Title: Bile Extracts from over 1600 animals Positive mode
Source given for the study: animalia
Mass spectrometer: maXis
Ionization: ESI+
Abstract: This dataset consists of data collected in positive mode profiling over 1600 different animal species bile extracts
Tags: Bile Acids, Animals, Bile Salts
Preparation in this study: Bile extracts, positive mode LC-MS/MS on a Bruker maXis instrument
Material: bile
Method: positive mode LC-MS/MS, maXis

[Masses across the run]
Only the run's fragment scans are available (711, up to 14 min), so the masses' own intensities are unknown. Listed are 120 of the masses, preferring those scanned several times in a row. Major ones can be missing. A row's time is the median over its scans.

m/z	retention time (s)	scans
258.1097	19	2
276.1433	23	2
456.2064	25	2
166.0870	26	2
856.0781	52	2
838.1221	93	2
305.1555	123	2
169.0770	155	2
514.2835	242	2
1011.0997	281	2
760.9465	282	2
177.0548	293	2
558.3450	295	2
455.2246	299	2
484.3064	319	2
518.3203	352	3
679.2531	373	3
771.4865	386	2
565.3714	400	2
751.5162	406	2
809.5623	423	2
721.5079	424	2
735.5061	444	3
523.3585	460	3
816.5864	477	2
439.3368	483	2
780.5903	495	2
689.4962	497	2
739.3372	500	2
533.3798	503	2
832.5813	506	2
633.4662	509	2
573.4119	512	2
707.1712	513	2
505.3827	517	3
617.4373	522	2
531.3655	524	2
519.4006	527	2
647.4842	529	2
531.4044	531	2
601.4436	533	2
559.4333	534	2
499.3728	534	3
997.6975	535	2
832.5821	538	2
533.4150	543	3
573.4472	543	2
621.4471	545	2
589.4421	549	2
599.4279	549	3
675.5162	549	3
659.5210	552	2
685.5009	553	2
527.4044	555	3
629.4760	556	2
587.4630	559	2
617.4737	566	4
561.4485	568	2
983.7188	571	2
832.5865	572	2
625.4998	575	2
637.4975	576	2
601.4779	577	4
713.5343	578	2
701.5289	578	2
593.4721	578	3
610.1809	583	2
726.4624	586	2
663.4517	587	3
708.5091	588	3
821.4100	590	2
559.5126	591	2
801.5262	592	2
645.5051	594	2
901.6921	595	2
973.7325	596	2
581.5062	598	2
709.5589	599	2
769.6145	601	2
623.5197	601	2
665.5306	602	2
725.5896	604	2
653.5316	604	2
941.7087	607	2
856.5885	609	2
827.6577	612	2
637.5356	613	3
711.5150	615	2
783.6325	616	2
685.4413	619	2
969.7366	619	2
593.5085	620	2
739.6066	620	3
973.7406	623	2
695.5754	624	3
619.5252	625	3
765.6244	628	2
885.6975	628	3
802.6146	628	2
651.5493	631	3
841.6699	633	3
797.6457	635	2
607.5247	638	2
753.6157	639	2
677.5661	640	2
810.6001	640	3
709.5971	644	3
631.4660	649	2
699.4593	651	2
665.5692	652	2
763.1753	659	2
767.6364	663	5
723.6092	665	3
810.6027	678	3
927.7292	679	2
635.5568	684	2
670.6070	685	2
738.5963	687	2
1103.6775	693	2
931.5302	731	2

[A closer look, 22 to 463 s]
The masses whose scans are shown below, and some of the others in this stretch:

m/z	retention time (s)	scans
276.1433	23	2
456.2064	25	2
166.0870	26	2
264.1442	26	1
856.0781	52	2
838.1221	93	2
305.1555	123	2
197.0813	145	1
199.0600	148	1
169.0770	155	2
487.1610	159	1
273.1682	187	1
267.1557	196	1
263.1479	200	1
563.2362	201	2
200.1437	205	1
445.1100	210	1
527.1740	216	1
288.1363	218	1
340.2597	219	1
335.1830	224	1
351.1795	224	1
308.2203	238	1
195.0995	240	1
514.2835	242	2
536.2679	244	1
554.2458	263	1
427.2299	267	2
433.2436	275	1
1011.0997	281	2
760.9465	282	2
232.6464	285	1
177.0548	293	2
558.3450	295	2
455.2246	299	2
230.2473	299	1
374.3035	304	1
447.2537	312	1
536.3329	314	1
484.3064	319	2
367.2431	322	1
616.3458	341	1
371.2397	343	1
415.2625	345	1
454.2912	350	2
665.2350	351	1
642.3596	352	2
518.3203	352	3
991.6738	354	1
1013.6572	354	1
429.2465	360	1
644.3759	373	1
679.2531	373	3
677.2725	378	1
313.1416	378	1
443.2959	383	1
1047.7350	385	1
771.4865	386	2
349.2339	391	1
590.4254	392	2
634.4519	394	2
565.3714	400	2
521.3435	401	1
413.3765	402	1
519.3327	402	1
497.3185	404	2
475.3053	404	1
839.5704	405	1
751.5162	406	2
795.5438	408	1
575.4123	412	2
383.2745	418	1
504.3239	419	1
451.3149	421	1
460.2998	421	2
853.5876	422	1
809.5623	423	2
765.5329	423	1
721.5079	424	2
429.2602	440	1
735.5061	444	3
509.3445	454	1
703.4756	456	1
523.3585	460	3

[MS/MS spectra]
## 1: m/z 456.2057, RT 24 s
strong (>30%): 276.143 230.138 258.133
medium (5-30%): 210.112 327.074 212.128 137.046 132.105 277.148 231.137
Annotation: C18H34NO12+; most likely C18H33NO12 as [M+H]+. No structure assigned.
Structure candidates for C18H33NO12 [M+H]+, most likely first: CC(C)CC(NCC1(O)OCC(O)C(OC2OC(CO)C(O)C(O)C2O)C1O)C(=O)O: 0.10 | not listed: 0.90
Fragment ions: 276.143: C12H22NO6+ (loss of C6H12O6) | 258.133: C12H20NO5+ (loss of C6H14O7) | 231.137: C15H19O2+ | 230.138: C11H20NO4+ | 212.128: C11H18NO3+ | 210.112: C11H16NO3+

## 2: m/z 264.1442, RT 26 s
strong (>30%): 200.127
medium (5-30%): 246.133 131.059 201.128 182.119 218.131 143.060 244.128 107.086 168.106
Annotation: Ion formula probably C11H22NO6+.
Fragment ions: 246.133: C11H20NO5+ (loss of H2O) | 200.127: C10H18NO3+ (loss of CH2O2 + H2O) | 182.119: C10H16NO2+ | 107.086: C8H11+

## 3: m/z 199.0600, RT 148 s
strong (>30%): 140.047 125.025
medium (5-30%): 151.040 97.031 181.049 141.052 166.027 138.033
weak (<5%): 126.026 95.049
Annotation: C9H10O5, [M+H]+: Syringic acid or an isomer (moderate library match). COc1cc(C(=O)O)cc(OC)c1O. Compound class: Benzenoids / Benzene and substituted derivatives.
Fragment ions: 181.049: C9H9O4+ (loss of H2O) | 125.025: C6H5O3+ (loss of C3H6O2)

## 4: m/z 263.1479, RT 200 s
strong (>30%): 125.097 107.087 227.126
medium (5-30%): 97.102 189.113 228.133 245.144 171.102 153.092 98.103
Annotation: Likely the lipid MG 9:1;O2 (C12H22O6, [M+H]+).
Fragment ions: 227.126: C12H19O4+ (loss of 2 H2O) | 189.113: C9H17O4+ (loss of C3H6O2) | 171.102: C9H15O3+ (loss of C3H8O3) | 153.092: C9H13O2+ | 125.097: C8H13O+ (loss of C4H10O5) | 97.102: C7H13+ (loss of C5H10O6)

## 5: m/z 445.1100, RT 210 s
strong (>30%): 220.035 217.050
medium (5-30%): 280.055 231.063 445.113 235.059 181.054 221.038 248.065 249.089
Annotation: C20H22NaO10+; most likely C20H22O10 as [M+Na]+. No structure assigned. This ion alone may not settle the call.
Fragment ions: 445.113: precursor | 217.050: C12H9O4+

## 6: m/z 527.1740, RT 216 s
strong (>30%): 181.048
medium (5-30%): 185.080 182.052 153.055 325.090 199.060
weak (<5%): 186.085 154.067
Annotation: [M+H]+ of C24H30O13; a weak lead is COc1cc(C(=O)OCC2OC(Oc3cc(OC)c(OC)c(OC)c3)C(O)C(O)C2O)cc(OC)c1O or something close to it. Likely class: Tannins.
Structure candidates for C24H30O13 [M+H]+, most likely first: COc1cc(C(=O)OCC2OC(Oc3cc(OC)c(OC)c(OC)c3)C(O)C(O)C2O)cc(OC)c1O: 0.12 | COc1cc(OC)c(OC2OC(COC(=O)c3cc(OC)c(O)c(OC)c3)C(O)C(O)C2O)c(OC)c1 (in silico): 0.04 | not listed: 0.84
Fragment ions: 325.090: C15H17O8+ | 199.060: C9H11O5+ | 185.080: C9H13O4+ | 181.048: C9H9O4+ | 153.055: C8H9O3+

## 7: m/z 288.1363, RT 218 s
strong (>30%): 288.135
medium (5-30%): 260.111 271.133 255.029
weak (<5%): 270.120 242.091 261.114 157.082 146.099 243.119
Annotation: No confident match or formula.

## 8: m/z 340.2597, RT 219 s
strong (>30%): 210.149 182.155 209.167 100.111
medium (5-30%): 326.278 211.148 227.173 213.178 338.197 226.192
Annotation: Ion formula probably C18H34N3O3+.
Structure candidates for C18H33N3O3 [M+H]+, most likely first: O=C1CCCCCNC(=O)CCCCC(=O)NCCCCCCN1 (in silico): 0.23 | not listed: 0.77
Fragment ions: 227.173: C12H23N2O2+ (loss of C6H11NO) | 226.192: C12H24N3O+ (loss of C6H10O2) | 211.148: C16H19+ | 210.149: C12H20NO2+ (loss of C6H14N2O) | 209.167: C12H21N2O+ (loss of C6H13NO2) | 182.155: C11H20NO+ (loss of C7H14N2O2) | 100.111: C6H14N+

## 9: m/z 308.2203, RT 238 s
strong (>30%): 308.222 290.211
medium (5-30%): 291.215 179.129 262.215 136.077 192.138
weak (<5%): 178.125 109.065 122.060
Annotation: C18H30NO3+; most likely C18H29NO3 as [M+H]+. No structure assigned.
Fragment ions: 308.222: precursor | 290.211: C18H28NO2+ (loss of H2O) | 262.215: C17H28NO+ (loss of CH2O2) | 192.138: C12H18NO+ (loss of C6H12O2) | 109.065: C7H9O+ (loss of C11H21NO2)

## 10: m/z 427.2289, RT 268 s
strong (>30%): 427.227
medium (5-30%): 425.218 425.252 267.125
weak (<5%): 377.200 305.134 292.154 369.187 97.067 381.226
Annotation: Mass differences fit CH2O2 to 381.226.

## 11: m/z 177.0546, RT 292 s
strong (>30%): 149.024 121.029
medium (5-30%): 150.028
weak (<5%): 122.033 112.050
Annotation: Ion formula C10H9O3+; adduct and structure open.
Structure candidates for C10H10O4 [M+H-H2O]+, most likely first: Monoethyl phthalate, CCOC(=O)c1ccccc1C(=O)O: 0.35 | not listed: 0.65
Fragment ions: 149.024: C8H5O3+ (loss of C2H4) | 121.029: C7H5O2+ (loss of C3H4O)

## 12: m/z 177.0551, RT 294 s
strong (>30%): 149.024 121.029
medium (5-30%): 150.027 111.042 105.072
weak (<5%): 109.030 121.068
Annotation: [M+H-H2O]+ of C10H10O4; best candidate, uncertain: Monoethyl phthalate, CCOC(=O)c1ccccc1C(=O)O. Likely class: Benzene and substituted derivatives.
Structure candidates for C10H10O4 [M+H-H2O]+, most likely first: Monoethyl phthalate, CCOC(=O)c1ccccc1C(=O)O: 0.59 | not listed: 0.41
Fragment ions: 149.024: C8H5O3+ (loss of C2H4) | 121.029: C7H5O2+ (loss of C3H4O)

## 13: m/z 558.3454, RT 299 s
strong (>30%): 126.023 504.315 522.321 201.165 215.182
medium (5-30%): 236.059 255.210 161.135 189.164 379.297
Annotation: C29H52NO7S+; most likely C29H51NO7S as [M+H]+. No structure assigned. Likely class: Steroids and steroid derivatives.
Structure candidates for C29H51NO7S [M+H]+, most likely first: CC(CCC(O)C(C)C(=O)NCCS(=O)(=O)O)C1CCC2C3C(O)CC4CC(O)CCC4(C)C3CCC12C (in silico): 0.17 | not listed: 0.83
Fragment ions: 522.321: C29H48NO5S+ (loss of 2 H2O) | 504.315: C29H46NO4S+ (loss of 3 H2O) | 379.297: C27H39O+ | 255.210: C19H27+ | 236.059: C8H14NO5S+ | 215.182: C13H27S+ | 201.165: C15H21+ | 189.164: C14H21+ | 161.135: C9H21S+

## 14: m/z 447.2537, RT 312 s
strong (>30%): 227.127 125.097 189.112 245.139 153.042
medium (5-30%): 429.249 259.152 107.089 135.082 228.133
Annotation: [M+K]+ of C24H40O5; a weak lead is cholic acid, CC(CCC(=O)O)C1CCC2C3C(O)CC4CC(O)CCC4(C)C3CC(O)C12C or something close to it. This ion alone may not settle the call.
Fragment ions: 259.152: C13H23O5+ (loss of C11H17K) | 245.139: C12H21O5+ | 227.127: C12H19O4+ | 189.112: C9H17O4+ | 125.097: C8H13O+

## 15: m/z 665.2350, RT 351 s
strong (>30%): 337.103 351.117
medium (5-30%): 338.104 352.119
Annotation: Candidate ion formulas, none certain: C37H38NaO10+, score 0.08.

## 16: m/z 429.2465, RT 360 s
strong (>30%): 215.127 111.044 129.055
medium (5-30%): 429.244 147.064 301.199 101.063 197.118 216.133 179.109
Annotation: Ion formula C22H37O8+; adduct and structure open.
Fragment ions: 429.244: precursor | 301.199: C16H29O5+ (loss of C6H8O3) | 215.127: C11H19O4+ | 197.118: C11H17O3+ | 147.064: C6H11O4+ | 129.055: C6H9O3+ | 111.044: C6H7O2+

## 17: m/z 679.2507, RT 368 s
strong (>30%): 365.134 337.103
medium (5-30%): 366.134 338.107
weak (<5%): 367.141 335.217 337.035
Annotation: Candidate ion formulas, none certain: C38H40NaO10+, score 0.09.

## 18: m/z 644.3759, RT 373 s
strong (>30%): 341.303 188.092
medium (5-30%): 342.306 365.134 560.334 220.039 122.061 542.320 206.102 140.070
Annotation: C29H59NO12P+; most likely C29H58NO12P as [M+H]+. No structure assigned. Likely class: Glycerophospholipids.
Structure candidates for C29H58NO12P [M+H]+, most likely first: CCCCCCCCCCCCCCCCCC(=O)OCC(O)COP(=O)(O)OCCNCC1(O)OCC(O)C(O)C1O: 0.32 | CCCCCCCCCCCCCCCCCC(=O)OC(CO)COP(=O)(O)OCCNCC1(O)OCC(O)C(O)C1O: 0.17 | not listed: 0.51
Fragment ions: 560.334: C28H51NO8P+ | 341.303: C21H41O3+ | 206.102: C8H16NO5+ | 188.092: C8H14NO4+ | 140.070: C7H10NO2+ | 122.061: C7H8NO+

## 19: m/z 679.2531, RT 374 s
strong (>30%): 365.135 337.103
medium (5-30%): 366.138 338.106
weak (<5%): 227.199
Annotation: Candidate ion formulas, none certain: C28H43N2O17+, score 0.10; C31H44NaO15+, score 0.09.

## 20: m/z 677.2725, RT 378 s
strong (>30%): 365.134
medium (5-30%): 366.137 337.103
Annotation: Candidate ion formulas, none certain: C41H41O9+, score 0.20; C29H45N2O16+, score 0.11.

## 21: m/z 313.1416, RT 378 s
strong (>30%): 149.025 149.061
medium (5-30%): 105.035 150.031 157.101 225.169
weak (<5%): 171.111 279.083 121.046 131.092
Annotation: C19H21O4+; most likely C19H20O4 as [M+H]+. No structure assigned.
Fragment ions: 157.101: C12H13+ (loss of C7H8O4) | 149.061: C9H9O2+ (loss of C10H12O2) | 105.035: C7H5O+

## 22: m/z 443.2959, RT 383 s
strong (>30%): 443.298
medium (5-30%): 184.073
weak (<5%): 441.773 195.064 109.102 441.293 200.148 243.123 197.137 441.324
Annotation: By mass alone: 109.102 C8H13+.

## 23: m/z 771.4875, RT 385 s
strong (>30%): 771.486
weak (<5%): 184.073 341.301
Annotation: A weak lead: PS 34:5, C40H68NO10P, [M+NH4]+. A better scan would help confirm this.
Fragment ions: 771.486: precursor | 341.301: C21H41O3+ | 184.073: C5H15NO4P+

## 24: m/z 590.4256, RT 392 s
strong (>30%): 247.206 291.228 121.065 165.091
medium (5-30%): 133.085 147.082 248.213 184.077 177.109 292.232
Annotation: C31H60NO9+; most likely C31H56O9 as [M+NH4]+. No structure assigned. Likely class: Phenol ethers.
Structure candidates for C31H56O9 [M+NH4]+, most likely first: CCCCCCCCCc1ccc(OCCOCCOCCOCCOCCOCCOCCOCCO)cc1: 0.44 | CCCCCCCCCc1ccccc1OCCOCCOCCOCCOCCOCCOCCOCCO: 0.07 | CC(C)CCCCCCc1cccc(OCCOCCOCCOCCOCCOCCOCCOCCO)c1: 0.04 | not listed: 0.45
Fragment ions: 247.206: C17H27O+ | 184.077: C12H10NO+ | 165.091: C10H13O2+ | 147.082: C10H11O+ | 121.065: C8H9O+

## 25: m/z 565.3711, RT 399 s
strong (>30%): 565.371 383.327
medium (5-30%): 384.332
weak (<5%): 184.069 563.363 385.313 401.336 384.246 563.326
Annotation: C30H54NaO8+; most likely C30H54O8 as [M+Na]+. No structure assigned. This ion alone may not settle the call.
Fragment ions: 565.371: precursor | 401.336: C25H46NaO2+ (loss of C5H8O6)

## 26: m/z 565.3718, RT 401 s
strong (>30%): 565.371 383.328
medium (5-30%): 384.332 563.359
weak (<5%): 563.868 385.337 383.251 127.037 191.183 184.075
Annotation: Ion formula probably C32H53O8+.
Fragment ions: 565.371: precursor | 383.328: C27H43O+ (loss of C5H10O7)

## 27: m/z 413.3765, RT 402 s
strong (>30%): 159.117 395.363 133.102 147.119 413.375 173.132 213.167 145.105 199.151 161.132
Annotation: Ion formula C29H49O+; adduct and structure open. Likely class: Steroids and steroid derivatives.
Fragment ions: 413.375: precursor | 395.363: C29H47+ (loss of H2O) | 173.132: C13H17+ | 161.132: C12H17+ | 159.117: C12H15+ | 133.102: C10H13+

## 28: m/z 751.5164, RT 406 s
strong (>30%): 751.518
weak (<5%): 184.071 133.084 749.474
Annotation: Ion formula probably C38H76N2O10P+. A better scan would help confirm this.

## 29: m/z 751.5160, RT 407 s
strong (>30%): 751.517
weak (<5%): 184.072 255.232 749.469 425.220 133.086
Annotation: Ion formula probably C38H76N2O10P+. A better scan would help confirm this.
Fragment ions: 751.517: precursor | 255.232: C16H31O2+ | 184.072: C5H15NO4P+

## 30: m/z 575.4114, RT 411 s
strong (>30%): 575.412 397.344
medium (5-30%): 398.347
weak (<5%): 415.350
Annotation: A weak lead: SM 25:2;O2, C30H59N2O6P, [M+H]+. A better scan would help confirm this.

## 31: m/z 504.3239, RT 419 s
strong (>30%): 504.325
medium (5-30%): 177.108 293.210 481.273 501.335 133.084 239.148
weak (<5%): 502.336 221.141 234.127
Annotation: Ion formula probably C29H47NO4P+. This ion alone may not settle the call.

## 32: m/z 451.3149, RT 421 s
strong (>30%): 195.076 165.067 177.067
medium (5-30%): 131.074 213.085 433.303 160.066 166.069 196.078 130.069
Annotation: C25H43N2O5+; most likely C25H42N2O5 as [M+H]+. No structure assigned. Likely class: Benzene and substituted derivatives.
Structure candidates for C25H42N2O5 [M+H]+, most likely first: CCCCCCCCCCCCCCCC(=O)NC(CO)C(O)c1ccc([N+](=O)[O-])cc1: 0.17 | not listed: 0.83
Fragment ions: 433.303: C25H41N2O4+ (loss of H2O) | 213.085: C9H13N2O4+ | 195.076: C9H11N2O3+ | 177.067: C9H9N2O2+

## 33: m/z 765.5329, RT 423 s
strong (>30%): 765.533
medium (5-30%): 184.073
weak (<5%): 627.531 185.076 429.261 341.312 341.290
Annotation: C39H78N2O10P+; most likely C39H74NO10P as [M+NH4]+. No structure assigned. A better scan would help confirm this.
Fragment ions: 765.533: precursor | 627.531: C36H71N2O6+ (loss of C3H7O4P) | 184.073: C5H15NO4P+

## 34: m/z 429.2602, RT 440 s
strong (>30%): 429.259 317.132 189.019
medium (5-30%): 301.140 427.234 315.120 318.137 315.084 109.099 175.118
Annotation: Ion formula C24H38NaO5+; adduct and structure open.

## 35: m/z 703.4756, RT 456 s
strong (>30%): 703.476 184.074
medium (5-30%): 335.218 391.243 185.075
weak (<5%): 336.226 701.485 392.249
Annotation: Likely the lipid PE-Cer 33:0;O3 (C35H73N2O7P, [M+K]+). This ion alone may not settle the call.

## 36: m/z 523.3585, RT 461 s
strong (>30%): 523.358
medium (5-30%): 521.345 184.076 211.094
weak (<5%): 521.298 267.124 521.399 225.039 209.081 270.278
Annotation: Candidate ion formulas, none certain: C25H51N2O9+, score 0.10.

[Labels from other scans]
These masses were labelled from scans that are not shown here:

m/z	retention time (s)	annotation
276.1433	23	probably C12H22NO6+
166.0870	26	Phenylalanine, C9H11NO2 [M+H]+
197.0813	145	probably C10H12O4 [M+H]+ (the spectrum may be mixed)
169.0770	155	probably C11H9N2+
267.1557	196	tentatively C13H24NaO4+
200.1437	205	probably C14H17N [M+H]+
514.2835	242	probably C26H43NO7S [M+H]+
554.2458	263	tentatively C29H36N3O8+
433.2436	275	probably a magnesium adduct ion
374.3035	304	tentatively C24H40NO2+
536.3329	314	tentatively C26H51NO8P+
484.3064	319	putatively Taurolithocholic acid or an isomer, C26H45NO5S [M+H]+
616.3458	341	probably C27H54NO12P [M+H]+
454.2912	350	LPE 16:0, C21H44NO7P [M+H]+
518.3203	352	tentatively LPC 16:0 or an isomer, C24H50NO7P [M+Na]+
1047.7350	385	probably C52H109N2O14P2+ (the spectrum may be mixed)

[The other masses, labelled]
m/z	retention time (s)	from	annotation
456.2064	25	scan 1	probably C18H33NO12 [M+H]+
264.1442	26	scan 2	tentatively C11H22NO6+
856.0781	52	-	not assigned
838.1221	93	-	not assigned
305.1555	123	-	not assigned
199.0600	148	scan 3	tentatively Syringic acid or an isomer, C9H10O5 [M+H]+
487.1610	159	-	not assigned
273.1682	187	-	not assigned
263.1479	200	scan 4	likely MG 9:1;O2, C12H22O6 [M+H]+
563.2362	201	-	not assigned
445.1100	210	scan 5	probably C20H22O10 [M+Na]+
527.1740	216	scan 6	tentatively COc1cc(C(=O)OCC2OC(Oc3cc(OC)c(OC)c(OC)c3)C(O)C(O)C2O)cc(OC)c1O or an isomer, C24H30O13 [M+H]+
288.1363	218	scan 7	not assigned
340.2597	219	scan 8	tentatively C18H34N3O3+
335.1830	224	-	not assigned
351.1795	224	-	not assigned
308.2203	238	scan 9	probably C18H29NO3 [M+H]+
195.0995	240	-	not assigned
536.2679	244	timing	probably [M+Na]+ of the molecule that gives 514.2835 (C26H43NO7S)
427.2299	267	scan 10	not assigned
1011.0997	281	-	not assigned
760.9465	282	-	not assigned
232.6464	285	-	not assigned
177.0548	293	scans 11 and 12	tentatively Monoethyl phthalate, C10H10O4 [M+H-H2O]+, usually a lab contaminant
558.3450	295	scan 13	probably C29H51NO7S [M+H]+
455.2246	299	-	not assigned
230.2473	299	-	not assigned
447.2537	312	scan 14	tentatively cholic acid or an isomer, C24H40O5 [M+K]+
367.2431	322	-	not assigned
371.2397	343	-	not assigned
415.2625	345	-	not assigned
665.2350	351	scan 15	not assigned
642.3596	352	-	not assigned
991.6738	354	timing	probably [2M+H]+ of the molecule that gives 518.3203 (tentatively LPC 16:0 or an isomer)
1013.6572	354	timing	probably [2M+Na]+ of the molecule that gives 518.3203 (tentatively LPC 16:0 or an isomer)
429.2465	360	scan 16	C22H37O8+
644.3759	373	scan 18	probably C29H58NO12P [M+H]+
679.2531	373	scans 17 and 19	not assigned
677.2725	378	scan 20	not assigned
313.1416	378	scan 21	probably C19H20O4 [M+H]+
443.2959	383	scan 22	not assigned
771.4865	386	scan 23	tentatively PS 34:5, C40H68NO10P [M+NH4]+
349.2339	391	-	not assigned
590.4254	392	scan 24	probably C31H56O9 [M+NH4]+
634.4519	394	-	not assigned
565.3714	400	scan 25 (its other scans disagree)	probably C30H54O8 [M+Na]+
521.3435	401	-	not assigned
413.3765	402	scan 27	C29H49O+
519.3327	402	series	probably an ethoxylated polymer, one of a series with steps of C2H4O
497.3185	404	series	probably an ethoxylated polymer, one of a series with steps of C2H4O
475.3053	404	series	probably an ethoxylated polymer, one of a series with steps of C2H4O
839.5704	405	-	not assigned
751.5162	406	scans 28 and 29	tentatively C38H76N2O10P+
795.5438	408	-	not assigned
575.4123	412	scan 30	tentatively SM 25:2;O2, C30H59N2O6P [M+H]+
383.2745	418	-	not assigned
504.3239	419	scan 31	tentatively C29H47NO4P+
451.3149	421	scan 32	probably C25H42N2O5 [M+H]+
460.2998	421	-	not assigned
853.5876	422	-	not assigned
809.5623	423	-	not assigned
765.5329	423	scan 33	probably C39H74NO10P [M+NH4]+
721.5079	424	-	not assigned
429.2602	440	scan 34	probably C24H38NaO5+
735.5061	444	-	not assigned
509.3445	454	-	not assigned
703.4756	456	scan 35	likely PE-Cer 33:0;O3, C35H73N2O7P [M+K]+
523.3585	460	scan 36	not assigned

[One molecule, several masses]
- At 242 s, 2 masses probably come from one molecule, C26H43NO7S: 514.2835 [M+H]+ and 536.2679 [M+Na]+.
- At 352 s, 3 masses probably come from one molecule, tentatively LPC 16:0 or an isomer (C24H50NO7P): 518.3203 [M+Na]+, 991.6738 [2M+H]+ and 1013.6572 [2M+Na]+.